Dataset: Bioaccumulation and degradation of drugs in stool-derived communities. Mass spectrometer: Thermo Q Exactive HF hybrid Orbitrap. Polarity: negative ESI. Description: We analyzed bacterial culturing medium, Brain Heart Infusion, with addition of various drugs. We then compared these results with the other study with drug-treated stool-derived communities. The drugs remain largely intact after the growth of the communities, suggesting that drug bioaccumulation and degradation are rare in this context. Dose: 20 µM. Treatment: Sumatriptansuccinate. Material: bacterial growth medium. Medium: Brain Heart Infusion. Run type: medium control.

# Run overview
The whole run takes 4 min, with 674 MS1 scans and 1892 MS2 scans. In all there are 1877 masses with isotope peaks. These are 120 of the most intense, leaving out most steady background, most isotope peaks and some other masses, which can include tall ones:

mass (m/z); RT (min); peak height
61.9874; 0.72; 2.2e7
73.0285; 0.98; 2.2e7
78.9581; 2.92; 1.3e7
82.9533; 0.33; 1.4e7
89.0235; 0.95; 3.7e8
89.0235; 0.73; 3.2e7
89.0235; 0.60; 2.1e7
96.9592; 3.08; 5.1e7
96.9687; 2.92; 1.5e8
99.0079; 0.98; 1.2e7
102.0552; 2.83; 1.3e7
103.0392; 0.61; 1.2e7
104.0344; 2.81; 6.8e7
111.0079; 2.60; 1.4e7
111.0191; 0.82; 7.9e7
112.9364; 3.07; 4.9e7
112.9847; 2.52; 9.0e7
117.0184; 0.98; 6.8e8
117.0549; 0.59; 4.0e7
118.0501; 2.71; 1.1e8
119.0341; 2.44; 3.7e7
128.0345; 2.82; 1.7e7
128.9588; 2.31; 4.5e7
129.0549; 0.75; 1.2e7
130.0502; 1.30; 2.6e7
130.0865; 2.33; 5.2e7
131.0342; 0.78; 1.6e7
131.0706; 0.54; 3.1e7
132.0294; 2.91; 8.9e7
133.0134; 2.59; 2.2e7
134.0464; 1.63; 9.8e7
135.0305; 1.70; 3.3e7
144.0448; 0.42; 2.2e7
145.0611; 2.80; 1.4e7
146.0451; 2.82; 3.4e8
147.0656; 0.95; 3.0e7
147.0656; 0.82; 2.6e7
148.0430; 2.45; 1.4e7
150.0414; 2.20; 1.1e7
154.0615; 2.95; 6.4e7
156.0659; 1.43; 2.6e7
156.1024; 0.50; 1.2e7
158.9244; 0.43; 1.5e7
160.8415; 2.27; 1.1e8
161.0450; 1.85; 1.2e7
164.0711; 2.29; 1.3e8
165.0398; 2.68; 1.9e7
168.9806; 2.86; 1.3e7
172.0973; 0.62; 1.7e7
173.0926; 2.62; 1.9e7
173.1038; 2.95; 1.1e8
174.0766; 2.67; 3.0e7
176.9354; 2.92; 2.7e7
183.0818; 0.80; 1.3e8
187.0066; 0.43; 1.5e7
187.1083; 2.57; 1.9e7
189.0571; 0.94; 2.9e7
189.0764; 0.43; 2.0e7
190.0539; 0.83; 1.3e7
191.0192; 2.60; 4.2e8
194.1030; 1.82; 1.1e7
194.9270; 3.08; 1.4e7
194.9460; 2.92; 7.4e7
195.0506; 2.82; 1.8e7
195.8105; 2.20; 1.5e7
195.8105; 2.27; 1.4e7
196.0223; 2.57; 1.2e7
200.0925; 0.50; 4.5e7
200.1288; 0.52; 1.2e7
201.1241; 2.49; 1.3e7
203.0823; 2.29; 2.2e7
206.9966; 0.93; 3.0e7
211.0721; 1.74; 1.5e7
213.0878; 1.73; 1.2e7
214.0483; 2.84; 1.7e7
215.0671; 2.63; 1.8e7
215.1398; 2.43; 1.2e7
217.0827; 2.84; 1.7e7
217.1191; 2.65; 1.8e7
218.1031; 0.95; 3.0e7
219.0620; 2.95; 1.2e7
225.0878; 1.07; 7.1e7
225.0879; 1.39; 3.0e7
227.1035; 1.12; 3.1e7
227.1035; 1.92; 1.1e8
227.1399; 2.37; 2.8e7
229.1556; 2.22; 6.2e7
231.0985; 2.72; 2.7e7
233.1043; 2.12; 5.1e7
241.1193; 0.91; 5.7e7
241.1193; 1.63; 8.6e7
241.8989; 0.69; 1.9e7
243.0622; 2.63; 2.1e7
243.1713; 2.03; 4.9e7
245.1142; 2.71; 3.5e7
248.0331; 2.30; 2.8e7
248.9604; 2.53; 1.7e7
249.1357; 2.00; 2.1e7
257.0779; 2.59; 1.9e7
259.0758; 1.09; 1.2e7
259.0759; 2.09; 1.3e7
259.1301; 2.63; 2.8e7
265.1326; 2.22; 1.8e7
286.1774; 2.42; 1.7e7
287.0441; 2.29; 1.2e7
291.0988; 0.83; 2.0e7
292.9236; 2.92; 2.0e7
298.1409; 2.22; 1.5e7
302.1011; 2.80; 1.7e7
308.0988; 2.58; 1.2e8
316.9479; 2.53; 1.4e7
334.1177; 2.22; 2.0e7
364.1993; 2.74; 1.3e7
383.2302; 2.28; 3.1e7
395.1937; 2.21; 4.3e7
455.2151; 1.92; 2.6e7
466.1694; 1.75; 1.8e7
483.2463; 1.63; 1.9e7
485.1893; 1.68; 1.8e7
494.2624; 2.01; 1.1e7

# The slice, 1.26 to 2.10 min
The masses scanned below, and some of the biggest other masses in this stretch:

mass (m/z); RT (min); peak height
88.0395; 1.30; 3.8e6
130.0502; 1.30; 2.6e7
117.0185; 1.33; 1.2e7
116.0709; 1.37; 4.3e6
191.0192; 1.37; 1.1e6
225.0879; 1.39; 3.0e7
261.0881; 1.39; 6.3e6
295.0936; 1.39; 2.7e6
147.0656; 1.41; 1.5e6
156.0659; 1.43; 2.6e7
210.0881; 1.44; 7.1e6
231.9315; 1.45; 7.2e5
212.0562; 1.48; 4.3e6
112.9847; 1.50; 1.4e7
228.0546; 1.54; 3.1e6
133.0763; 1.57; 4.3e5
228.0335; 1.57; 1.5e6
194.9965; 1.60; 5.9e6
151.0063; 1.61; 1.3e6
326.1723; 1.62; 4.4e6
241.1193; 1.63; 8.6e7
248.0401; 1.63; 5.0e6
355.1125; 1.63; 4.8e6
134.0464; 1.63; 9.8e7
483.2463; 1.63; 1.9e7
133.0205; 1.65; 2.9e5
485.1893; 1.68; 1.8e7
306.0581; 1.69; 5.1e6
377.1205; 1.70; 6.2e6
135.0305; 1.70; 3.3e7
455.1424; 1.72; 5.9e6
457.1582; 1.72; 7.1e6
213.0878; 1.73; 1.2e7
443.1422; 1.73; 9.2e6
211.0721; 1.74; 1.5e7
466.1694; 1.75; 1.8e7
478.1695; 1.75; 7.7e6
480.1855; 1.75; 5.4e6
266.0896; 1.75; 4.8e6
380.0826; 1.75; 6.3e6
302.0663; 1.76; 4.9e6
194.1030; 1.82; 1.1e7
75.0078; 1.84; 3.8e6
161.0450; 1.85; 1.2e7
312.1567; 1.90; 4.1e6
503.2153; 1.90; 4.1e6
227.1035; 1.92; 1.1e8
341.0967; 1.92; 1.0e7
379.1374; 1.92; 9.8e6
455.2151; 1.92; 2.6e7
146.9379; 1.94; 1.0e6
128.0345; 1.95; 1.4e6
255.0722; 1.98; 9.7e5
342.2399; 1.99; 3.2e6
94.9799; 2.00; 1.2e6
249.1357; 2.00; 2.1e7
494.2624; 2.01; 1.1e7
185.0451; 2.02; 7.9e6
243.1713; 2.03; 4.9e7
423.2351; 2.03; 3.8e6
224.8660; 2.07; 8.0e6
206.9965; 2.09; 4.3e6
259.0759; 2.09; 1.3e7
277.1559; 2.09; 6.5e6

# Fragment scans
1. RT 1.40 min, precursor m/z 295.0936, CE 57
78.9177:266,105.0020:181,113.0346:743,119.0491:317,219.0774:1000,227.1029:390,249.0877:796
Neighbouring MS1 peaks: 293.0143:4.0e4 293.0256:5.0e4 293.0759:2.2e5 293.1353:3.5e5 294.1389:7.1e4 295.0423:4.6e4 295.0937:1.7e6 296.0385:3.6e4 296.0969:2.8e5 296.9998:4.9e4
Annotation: Ion formula probably C13H15N2O6-. Confidence 0.84.
Peak assignments: m/z 249.0877 C12H13N2O4- (loss of CH2O2) | m/z 219.0774 C11H11N2O3- (loss of C2H4O3) | m/z 119.0491 C8H7O- | m/z 113.0346 C4H5N2O2-

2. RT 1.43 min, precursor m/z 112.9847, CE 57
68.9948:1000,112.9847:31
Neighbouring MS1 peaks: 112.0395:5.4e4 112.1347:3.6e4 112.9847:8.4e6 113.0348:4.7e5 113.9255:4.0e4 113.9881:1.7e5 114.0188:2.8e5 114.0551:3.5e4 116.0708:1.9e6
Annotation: Likely Trifluoroacetic acid, O=C(O)C(F)(F)F (C2HF3O2, [M-H]-). This scan alone may not settle the call. Confidence 0.77.
Structure candidates for C2HF3O2 [M-H]-, most likely first: Trifluoroacetic acid, O=C(O)C(F)(F)F 0.77 | not listed 0.23
Peak assignments: m/z 112.9847 C2F3O2- (precursor) | m/z 68.9948 CF3- (loss of CO2)

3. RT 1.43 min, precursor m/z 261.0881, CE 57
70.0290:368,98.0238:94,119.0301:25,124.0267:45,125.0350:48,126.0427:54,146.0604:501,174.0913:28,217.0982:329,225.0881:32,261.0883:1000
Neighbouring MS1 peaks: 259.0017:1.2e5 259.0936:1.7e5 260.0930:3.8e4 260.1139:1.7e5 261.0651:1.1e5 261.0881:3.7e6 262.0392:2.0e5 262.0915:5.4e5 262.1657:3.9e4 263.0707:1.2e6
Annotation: [M-H]- of C13H14N2O4; a weak lead is O=C(O)CC1NC(=O)C(Cc2ccccc2)NC1=O or something close to it. Confidence 0.67.
Peak assignments: m/z 261.0883 C13H13N2O4- (precursor) | m/z 217.0982 C12H13N2O2- (loss of CO2) | m/z 174.0913 C11H12NO- (loss of C2HNO3) | m/z 146.0604 C9H8NO- | m/z 125.0350 C5H5N2O2- | m/z 98.0238 C4H4NO2- | m/z 70.0290 C3H4NO-

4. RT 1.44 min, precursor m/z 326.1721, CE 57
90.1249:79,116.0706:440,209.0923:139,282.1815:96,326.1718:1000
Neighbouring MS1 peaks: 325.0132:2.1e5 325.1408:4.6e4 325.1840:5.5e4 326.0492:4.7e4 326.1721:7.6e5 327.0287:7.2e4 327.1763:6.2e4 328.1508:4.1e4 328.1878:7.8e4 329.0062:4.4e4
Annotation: Composition C15H24N3O5-; not identified further. This scan alone may not settle the call. Confidence 0.96.
Peak assignments: m/z 326.1718 C15H24N3O5- (precursor) | m/z 282.1815 C14H24N3O3- (loss of CO2) | m/z 209.0923 C10H13N2O3- | m/z 116.0706 C5H10NO2-

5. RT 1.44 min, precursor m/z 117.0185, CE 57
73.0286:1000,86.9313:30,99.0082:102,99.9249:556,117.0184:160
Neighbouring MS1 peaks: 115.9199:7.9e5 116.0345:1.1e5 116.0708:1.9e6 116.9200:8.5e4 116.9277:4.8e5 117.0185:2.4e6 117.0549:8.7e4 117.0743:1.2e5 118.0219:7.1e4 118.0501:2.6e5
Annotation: Likely Succinic acid, O=C(O)CCC(=O)O (C4H6O4, [M-H]-). Confidence 0.75.
Structure candidates for C4H6O4 [M-H]-, most likely first: Succinic acid, O=C(O)CCC(=O)O 0.75 | not listed 0.25
Peak assignments: m/z 117.0184 C4H5O4- (precursor) | m/z 99.0082 C4H3O3- (loss of H2O) | m/z 73.0286 C3H5O2- (loss of CO2)

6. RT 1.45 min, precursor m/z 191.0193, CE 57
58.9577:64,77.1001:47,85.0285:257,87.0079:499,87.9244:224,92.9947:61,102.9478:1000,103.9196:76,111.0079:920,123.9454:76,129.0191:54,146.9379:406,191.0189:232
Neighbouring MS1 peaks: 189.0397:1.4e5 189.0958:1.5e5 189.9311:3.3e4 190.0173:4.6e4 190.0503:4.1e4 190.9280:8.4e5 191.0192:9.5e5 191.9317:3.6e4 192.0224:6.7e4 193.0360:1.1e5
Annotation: Best structure, with high confidence: Citric acid, O=C(O)CC(O)(CC(=O)O)C(=O)O (C6H8O7, [M-H]-). Confidence 0.93.
Structure candidates for C6H8O7 [M-H]-, most likely first: Citric acid, O=C(O)CC(O)(CC(=O)O)C(=O)O 0.93 | not listed 0.07
Peak assignments: m/z 191.0189 C6H7O7- (precursor) | m/z 129.0191 C5H5O4- (loss of CH2O3) | m/z 111.0079 C5H3O3- (loss of CH4O4) | m/z 87.0079 C3H3O3- | m/z 85.0285 C4H5O2-

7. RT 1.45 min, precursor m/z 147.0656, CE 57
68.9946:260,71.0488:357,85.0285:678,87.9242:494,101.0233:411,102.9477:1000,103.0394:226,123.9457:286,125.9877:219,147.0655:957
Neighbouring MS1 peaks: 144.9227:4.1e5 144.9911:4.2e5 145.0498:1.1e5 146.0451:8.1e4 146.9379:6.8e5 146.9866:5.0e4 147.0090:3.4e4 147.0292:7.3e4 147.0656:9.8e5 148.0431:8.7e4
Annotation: Composition C6H11O4-; not identified further. This scan alone may not settle the call.

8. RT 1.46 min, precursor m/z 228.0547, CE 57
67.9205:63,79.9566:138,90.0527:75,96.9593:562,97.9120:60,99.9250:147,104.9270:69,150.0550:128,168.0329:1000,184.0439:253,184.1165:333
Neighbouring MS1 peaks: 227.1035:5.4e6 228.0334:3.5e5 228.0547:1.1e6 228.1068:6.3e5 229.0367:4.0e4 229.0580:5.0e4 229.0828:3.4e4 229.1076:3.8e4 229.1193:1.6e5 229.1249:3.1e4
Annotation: Ion C6H14NO6S-, likely [M+CH3COO]- of C4H11NO4S; structure open. Confidence 0.72.
Structure candidates for C4H11NO4S [M+CH3COO]-, most likely first: [2-(dimethylamino)ethoxy]sulfonic acid, CN(C)CCOS(=O)(=O)O 0.10 | (2-amino-2-methylpropyl) hydrogen sulfate, CC(C)(N)COS(=O)(=O)O 0.04 | 2-(ethylamino)ethyl hydrogen sulfate, CCNCCOS(=O)(=O)O 0.03 | not listed 0.83
Peak assignments: m/z 168.0329 C4H10NO4S- (loss of C2H4O2) | m/z 96.9593 HO4S-

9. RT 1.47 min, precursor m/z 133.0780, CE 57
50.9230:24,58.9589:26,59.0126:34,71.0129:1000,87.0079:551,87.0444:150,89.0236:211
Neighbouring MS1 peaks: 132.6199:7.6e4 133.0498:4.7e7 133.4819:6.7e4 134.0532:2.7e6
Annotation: Not annotated. The spectrum may be mixed.

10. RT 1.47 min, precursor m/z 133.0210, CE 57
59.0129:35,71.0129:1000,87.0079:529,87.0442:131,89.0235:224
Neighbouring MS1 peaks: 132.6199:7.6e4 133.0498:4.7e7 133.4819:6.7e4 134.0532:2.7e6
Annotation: Unknown. The spectrum may be mixed.

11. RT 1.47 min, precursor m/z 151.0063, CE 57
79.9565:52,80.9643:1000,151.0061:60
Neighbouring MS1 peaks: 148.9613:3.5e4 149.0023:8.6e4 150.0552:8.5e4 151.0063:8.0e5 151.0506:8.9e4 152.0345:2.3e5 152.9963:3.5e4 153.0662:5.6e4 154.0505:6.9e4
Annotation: Likely 3-oxobutane-1-sulfonic acid, CC(=O)CCS(=O)(=O)O (C4H8O4S, [M-H]-). Confidence 0.71. Likely class: Organic sulfonic acids and derivatives.
Structure candidates for C4H8O4S [M-H]-, most likely first: 3-oxobutane-1-sulfonic acid, CC(=O)CCS(=O)(=O)O 0.71 | not listed 0.29
Peak assignments: m/z 151.0061 C4H7O4S- (precursor) | m/z 80.9643 HO3S- (loss of C4H6O)

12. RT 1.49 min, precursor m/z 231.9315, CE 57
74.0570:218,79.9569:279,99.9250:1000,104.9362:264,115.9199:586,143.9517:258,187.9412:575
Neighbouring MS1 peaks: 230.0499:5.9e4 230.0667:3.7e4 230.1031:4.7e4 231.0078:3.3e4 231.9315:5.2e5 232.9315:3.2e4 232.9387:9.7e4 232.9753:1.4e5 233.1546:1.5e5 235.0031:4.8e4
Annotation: Reads as inorganic or metal-containing ion. Confidence 0.80.

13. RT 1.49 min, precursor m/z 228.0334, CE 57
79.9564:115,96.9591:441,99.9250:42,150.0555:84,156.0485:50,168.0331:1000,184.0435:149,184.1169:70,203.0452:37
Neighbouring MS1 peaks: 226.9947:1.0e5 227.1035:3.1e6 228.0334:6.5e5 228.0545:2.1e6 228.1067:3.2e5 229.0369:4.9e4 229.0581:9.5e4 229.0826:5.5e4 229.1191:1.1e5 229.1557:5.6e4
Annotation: Composition C9H10NO4S-; not identified further. This scan alone may not settle the call. The spectrum may be mixed.

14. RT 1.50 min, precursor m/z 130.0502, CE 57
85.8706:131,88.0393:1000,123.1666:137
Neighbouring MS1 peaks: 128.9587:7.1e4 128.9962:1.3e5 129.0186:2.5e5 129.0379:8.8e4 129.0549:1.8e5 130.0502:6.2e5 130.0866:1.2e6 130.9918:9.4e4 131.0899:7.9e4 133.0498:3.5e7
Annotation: Ion C5H8NO3-, likely [M-H]- of C5H9NO3; structure open. Confidence 0.84. The spectrum may be mixed.
Structure candidates for C5H9NO3 [M-H]-, most likely first: N-acetylalanine, CC(=O)NC(C)C(=O)O 0.41 | 2-(1-hydroxyethenylamino)propanoic acid, C=C(O)NC(C)C(=O)O 0.15 | N-Acetyl-beta-alanine, CC(=O)NCCC(=O)O 0.09 | not listed 0.35
Peak assignments: m/z 88.0393 C3H6NO2- (loss of C2H2O)

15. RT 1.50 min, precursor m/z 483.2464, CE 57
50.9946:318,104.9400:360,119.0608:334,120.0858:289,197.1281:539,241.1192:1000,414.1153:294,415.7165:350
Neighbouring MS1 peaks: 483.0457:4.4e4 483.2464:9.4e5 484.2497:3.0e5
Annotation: Ion formula probably C22H35N4O8-. This scan alone may not settle the call. Confidence 0.86.
Peak assignments: m/z 197.1281 C10H17N2O2- | m/z 119.0608 C7H7N2-

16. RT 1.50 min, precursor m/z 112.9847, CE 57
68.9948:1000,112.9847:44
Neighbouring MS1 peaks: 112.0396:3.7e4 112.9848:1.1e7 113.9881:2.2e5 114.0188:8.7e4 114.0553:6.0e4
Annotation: Likely Trifluoroacetic acid, O=C(O)C(F)(F)F (C2HF3O2, [M-H]-). This scan alone may not settle the call. Confidence 0.77.
Structure candidates for C2HF3O2 [M-H]-, most likely first: Trifluoroacetic acid, O=C(O)C(F)(F)F 0.77 | not listed 0.23
Peak assignments: m/z 112.9847 C2F3O2- (precursor) | m/z 68.9948 CF3- (loss of CO2)

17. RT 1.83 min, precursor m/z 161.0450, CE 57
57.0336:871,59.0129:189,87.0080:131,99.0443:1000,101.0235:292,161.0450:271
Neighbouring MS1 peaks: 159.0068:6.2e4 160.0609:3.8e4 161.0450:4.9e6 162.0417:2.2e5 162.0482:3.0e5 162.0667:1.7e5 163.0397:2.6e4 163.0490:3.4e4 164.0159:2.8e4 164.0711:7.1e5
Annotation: [M-H]-, C6H10O5, OC(C)(CC(=O)O)CC(=O)O, Meglutol [level 2] Isomers are not excluded.
Peak assignments: m/z 161.0450 C6H9O5- (precursor) | m/z 101.0235 C4H5O3- from *C(C)(O)CC(=O)O | m/z 99.0443 C5H7O2- (loss of CH2O3) | m/z 59.0129 C2H3O2- acetate or sugar cross-ring ion | m/z 57.0336 C3H5O-

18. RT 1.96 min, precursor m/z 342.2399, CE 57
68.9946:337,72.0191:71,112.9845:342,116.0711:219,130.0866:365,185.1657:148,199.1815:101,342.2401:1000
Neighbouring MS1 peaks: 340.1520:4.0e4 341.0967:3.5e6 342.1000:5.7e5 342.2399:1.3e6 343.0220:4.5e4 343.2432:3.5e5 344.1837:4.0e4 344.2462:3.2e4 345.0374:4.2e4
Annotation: Ion C17H32N3O4-, likely [M-H]- of C17H33N3O4; structure open. Confidence 0.91.
Peak assignments: m/z 342.2401 C17H32N3O4- (precursor) | m/z 199.1815 C11H23N2O- | m/z 185.1657 C10H21N2O- | m/z 130.0866 C6H12NO2- | m/z 116.0711 C5H10NO2-

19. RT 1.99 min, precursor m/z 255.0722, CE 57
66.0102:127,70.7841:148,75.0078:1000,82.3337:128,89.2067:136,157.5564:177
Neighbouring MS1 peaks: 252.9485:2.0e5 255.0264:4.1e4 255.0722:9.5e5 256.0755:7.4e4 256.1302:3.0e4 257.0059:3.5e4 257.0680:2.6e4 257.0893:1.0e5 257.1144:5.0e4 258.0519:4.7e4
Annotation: Composition C8H15O9-; not identified further. This scan alone may not settle the call. Confidence 0.90.
Structure candidates, most likely first: Gluconic acid, O=C(O)C(O)C(O)C(O)C(O)CO as [M+CH3COO]- 0.29 | 2,3,4,5,6,7,8-heptahydroxyoctanoic acid, O=C(O)C(O)C(O)C(O)C(O)C(O)C(O)CO as [M-H]- 0.07 | not listed 0.64
Peak assignments: m/z 75.0078 C2H3O3-

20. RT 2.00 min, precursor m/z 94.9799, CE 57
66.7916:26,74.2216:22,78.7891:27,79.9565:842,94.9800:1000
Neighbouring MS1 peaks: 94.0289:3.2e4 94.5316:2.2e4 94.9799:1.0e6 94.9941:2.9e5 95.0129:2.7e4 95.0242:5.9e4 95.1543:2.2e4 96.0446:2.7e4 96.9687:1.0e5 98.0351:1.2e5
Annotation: Ion CH3O3S-, likely [M-H]- of CH4O3S; structure open. This scan alone may not settle the call. Confidence 0.84.
Structure candidates for CH4O3S [M-H]-, most likely first: Methanesulfonic acid, CS(=O)(=O)O 0.19 | methanesulfinoperoxoic acid, CS(=O)OO 0.05 | not listed 0.76

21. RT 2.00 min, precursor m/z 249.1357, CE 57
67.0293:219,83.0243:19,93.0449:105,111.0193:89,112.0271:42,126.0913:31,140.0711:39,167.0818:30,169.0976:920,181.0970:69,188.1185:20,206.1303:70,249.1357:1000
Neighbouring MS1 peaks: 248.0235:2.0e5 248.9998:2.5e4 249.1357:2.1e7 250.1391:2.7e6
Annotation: [M-H]- of C12H18N4O2; a weak lead is Cyclo(histidyl-leucyl), CC(C)CC1NC(=O)C(Cc2cnc[nH]2)NC1=O or something close to it. Confidence 0.67.
Peak assignments: m/z 249.1357 C12H17N4O2- (precursor) | m/z 206.1303 C11H16N3O- (loss of HNCO) | m/z 181.0970 C9H13N2O2- (loss of C3H4N2) | m/z 169.0976 C8H13N2O2- (loss of C4H4N2) | m/z 140.0711 C7H10NO2- | m/z 111.0193 C4H3N2O2- | m/z 93.0449 C5H5N2- | m/z 67.0293 C3H3N2-

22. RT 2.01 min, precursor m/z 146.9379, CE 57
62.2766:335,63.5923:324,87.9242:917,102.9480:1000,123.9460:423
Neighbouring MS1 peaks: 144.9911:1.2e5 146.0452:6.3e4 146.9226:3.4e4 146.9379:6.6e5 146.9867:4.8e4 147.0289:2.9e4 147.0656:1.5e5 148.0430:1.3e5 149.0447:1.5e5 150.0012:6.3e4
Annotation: Probably not a sample metabolite as such: iron adduct ion, FeC2H3O4-. Confidence 0.96.

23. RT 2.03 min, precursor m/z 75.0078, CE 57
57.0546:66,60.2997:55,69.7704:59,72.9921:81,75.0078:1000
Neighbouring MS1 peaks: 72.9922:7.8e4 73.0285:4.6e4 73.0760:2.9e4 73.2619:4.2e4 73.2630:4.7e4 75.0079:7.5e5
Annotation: Composition C2H3O3-; not identified further. This scan alone may not settle the call.

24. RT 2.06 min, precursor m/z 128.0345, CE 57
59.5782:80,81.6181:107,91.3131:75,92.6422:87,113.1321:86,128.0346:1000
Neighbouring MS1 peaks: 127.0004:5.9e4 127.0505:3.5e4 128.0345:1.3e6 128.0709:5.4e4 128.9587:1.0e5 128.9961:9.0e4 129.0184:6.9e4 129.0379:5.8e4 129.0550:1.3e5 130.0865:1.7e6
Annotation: Composition C5H6NO3-; not identified further. This scan alone may not settle the call.

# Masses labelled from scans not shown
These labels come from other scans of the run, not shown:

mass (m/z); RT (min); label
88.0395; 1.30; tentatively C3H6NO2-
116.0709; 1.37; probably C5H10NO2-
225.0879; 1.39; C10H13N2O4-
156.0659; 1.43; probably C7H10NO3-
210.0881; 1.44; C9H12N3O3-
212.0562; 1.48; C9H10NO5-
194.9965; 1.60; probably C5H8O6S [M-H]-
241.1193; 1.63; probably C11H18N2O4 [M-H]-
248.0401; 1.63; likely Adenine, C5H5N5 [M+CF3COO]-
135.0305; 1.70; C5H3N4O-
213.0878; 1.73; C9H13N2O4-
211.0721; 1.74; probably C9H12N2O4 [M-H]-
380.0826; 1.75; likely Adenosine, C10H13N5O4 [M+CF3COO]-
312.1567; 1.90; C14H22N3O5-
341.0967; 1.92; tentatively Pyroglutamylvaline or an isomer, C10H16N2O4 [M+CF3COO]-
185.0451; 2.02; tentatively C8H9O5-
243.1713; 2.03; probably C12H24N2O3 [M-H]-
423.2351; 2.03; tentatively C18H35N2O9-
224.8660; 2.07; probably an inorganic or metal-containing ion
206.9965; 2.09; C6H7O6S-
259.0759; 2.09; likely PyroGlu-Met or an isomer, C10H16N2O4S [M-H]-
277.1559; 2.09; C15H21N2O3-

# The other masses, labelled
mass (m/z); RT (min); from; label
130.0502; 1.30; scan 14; probably C5H9NO3 [M-H]- (the spectrum may be mixed)
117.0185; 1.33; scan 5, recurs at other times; likely Succinic acid, C4H6O4 [M-H]- (perhaps background, or a peak's tail)
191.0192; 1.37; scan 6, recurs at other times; Citric acid, C6H8O7 [M-H]- (perhaps background, or a peak's tail)
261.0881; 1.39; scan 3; tentatively O=C(O)CC1NC(=O)C(Cc2ccccc2)NC1=O or an isomer, C13H14N2O4 [M-H]-
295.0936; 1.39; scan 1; tentatively C13H15N2O6-
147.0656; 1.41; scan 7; probably C6H11O4-
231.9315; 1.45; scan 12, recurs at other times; probably an inorganic or metal-containing ion (perhaps background, or a peak's tail)
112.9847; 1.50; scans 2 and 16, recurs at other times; likely Trifluoroacetic acid, C2HF3O2 [M-H]-, usually a lab contaminant (perhaps background, or a peak's tail)
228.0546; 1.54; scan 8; probably C4H11NO4S [M+CH3COO]-
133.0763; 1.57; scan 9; unknown
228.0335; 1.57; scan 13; probably C9H10NO4S- (the spectrum may be mixed)
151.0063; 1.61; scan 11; likely 3-oxobutane-1-sulfonic acid, C4H8O4S [M-H]-
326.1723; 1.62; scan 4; probably C15H24N3O5-
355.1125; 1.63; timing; probably [M+CF3COO]- of the molecule that gives 241.1193 (C11H18N2O4)
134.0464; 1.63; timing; probably [M-H]- of the molecule that gives 248.0401 (likely Adenine)
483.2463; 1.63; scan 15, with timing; probably [2M-H]- of the molecule that gives 241.1193 (C11H18N2O4)
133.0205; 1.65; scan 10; unknown
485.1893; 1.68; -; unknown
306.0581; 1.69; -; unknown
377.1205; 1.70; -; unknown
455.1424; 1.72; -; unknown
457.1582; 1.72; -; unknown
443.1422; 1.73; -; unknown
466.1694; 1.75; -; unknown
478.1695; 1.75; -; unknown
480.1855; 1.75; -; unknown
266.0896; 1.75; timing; probably [M-H]- of the molecule that gives 380.0826 (likely Adenosine)
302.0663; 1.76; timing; probably [M+Cl]- of the molecule that gives 380.0826 (likely Adenosine)
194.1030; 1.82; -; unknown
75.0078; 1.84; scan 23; probably C2H3O3-
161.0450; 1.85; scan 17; putatively Meglutol, C6H10O5 [M-H]-
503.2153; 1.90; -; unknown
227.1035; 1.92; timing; probably [M-H]- of the molecule that gives 341.0967 (tentatively Pyroglutamylvaline or an isomer)
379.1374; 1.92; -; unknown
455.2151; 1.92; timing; probably [2M-H]- of the molecule that gives 341.0967 (tentatively Pyroglutamylvaline or an isomer)
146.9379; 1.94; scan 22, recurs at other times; probably an iron adduct ion (perhaps background, or a peak's tail)
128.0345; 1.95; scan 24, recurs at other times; probably C5H6NO3- (perhaps background, or a peak's tail)
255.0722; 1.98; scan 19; probably C8H15O9-
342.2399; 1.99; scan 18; probably C17H33N3O4 [M-H]-
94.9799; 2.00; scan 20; probably CH4O3S [M-H]-
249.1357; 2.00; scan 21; tentatively Cyclo(histidyl-leucyl) or an isomer, C12H18N4O2 [M-H]-
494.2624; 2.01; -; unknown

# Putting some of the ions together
- At 1.63 min, 2 masses probably come from one molecule, likely Adenine (C5H5N5): 248.0401 [M+CF3COO]- and 134.0464 [M-H]-.
- At 1.63 min, 3 masses probably come from one molecule, C11H18N2O4: 241.1193 [M-H]-, 355.1125 [M+CF3COO]- and 483.2463 [2M-H]-.
- At 1.75 min, 3 masses probably come from one molecule, likely Adenosine (C10H13N5O4): 380.0826 [M+CF3COO]-, 266.0896 [M-H]- and 302.0663 [M+Cl]-.
- At 1.92 min, 3 masses probably come from one molecule, tentatively Pyroglutamylvaline or an isomer (C10H16N2O4): 341.0967 [M+CF3COO]-, 227.1035 [M-H]- and 455.2151 [2M-H]-.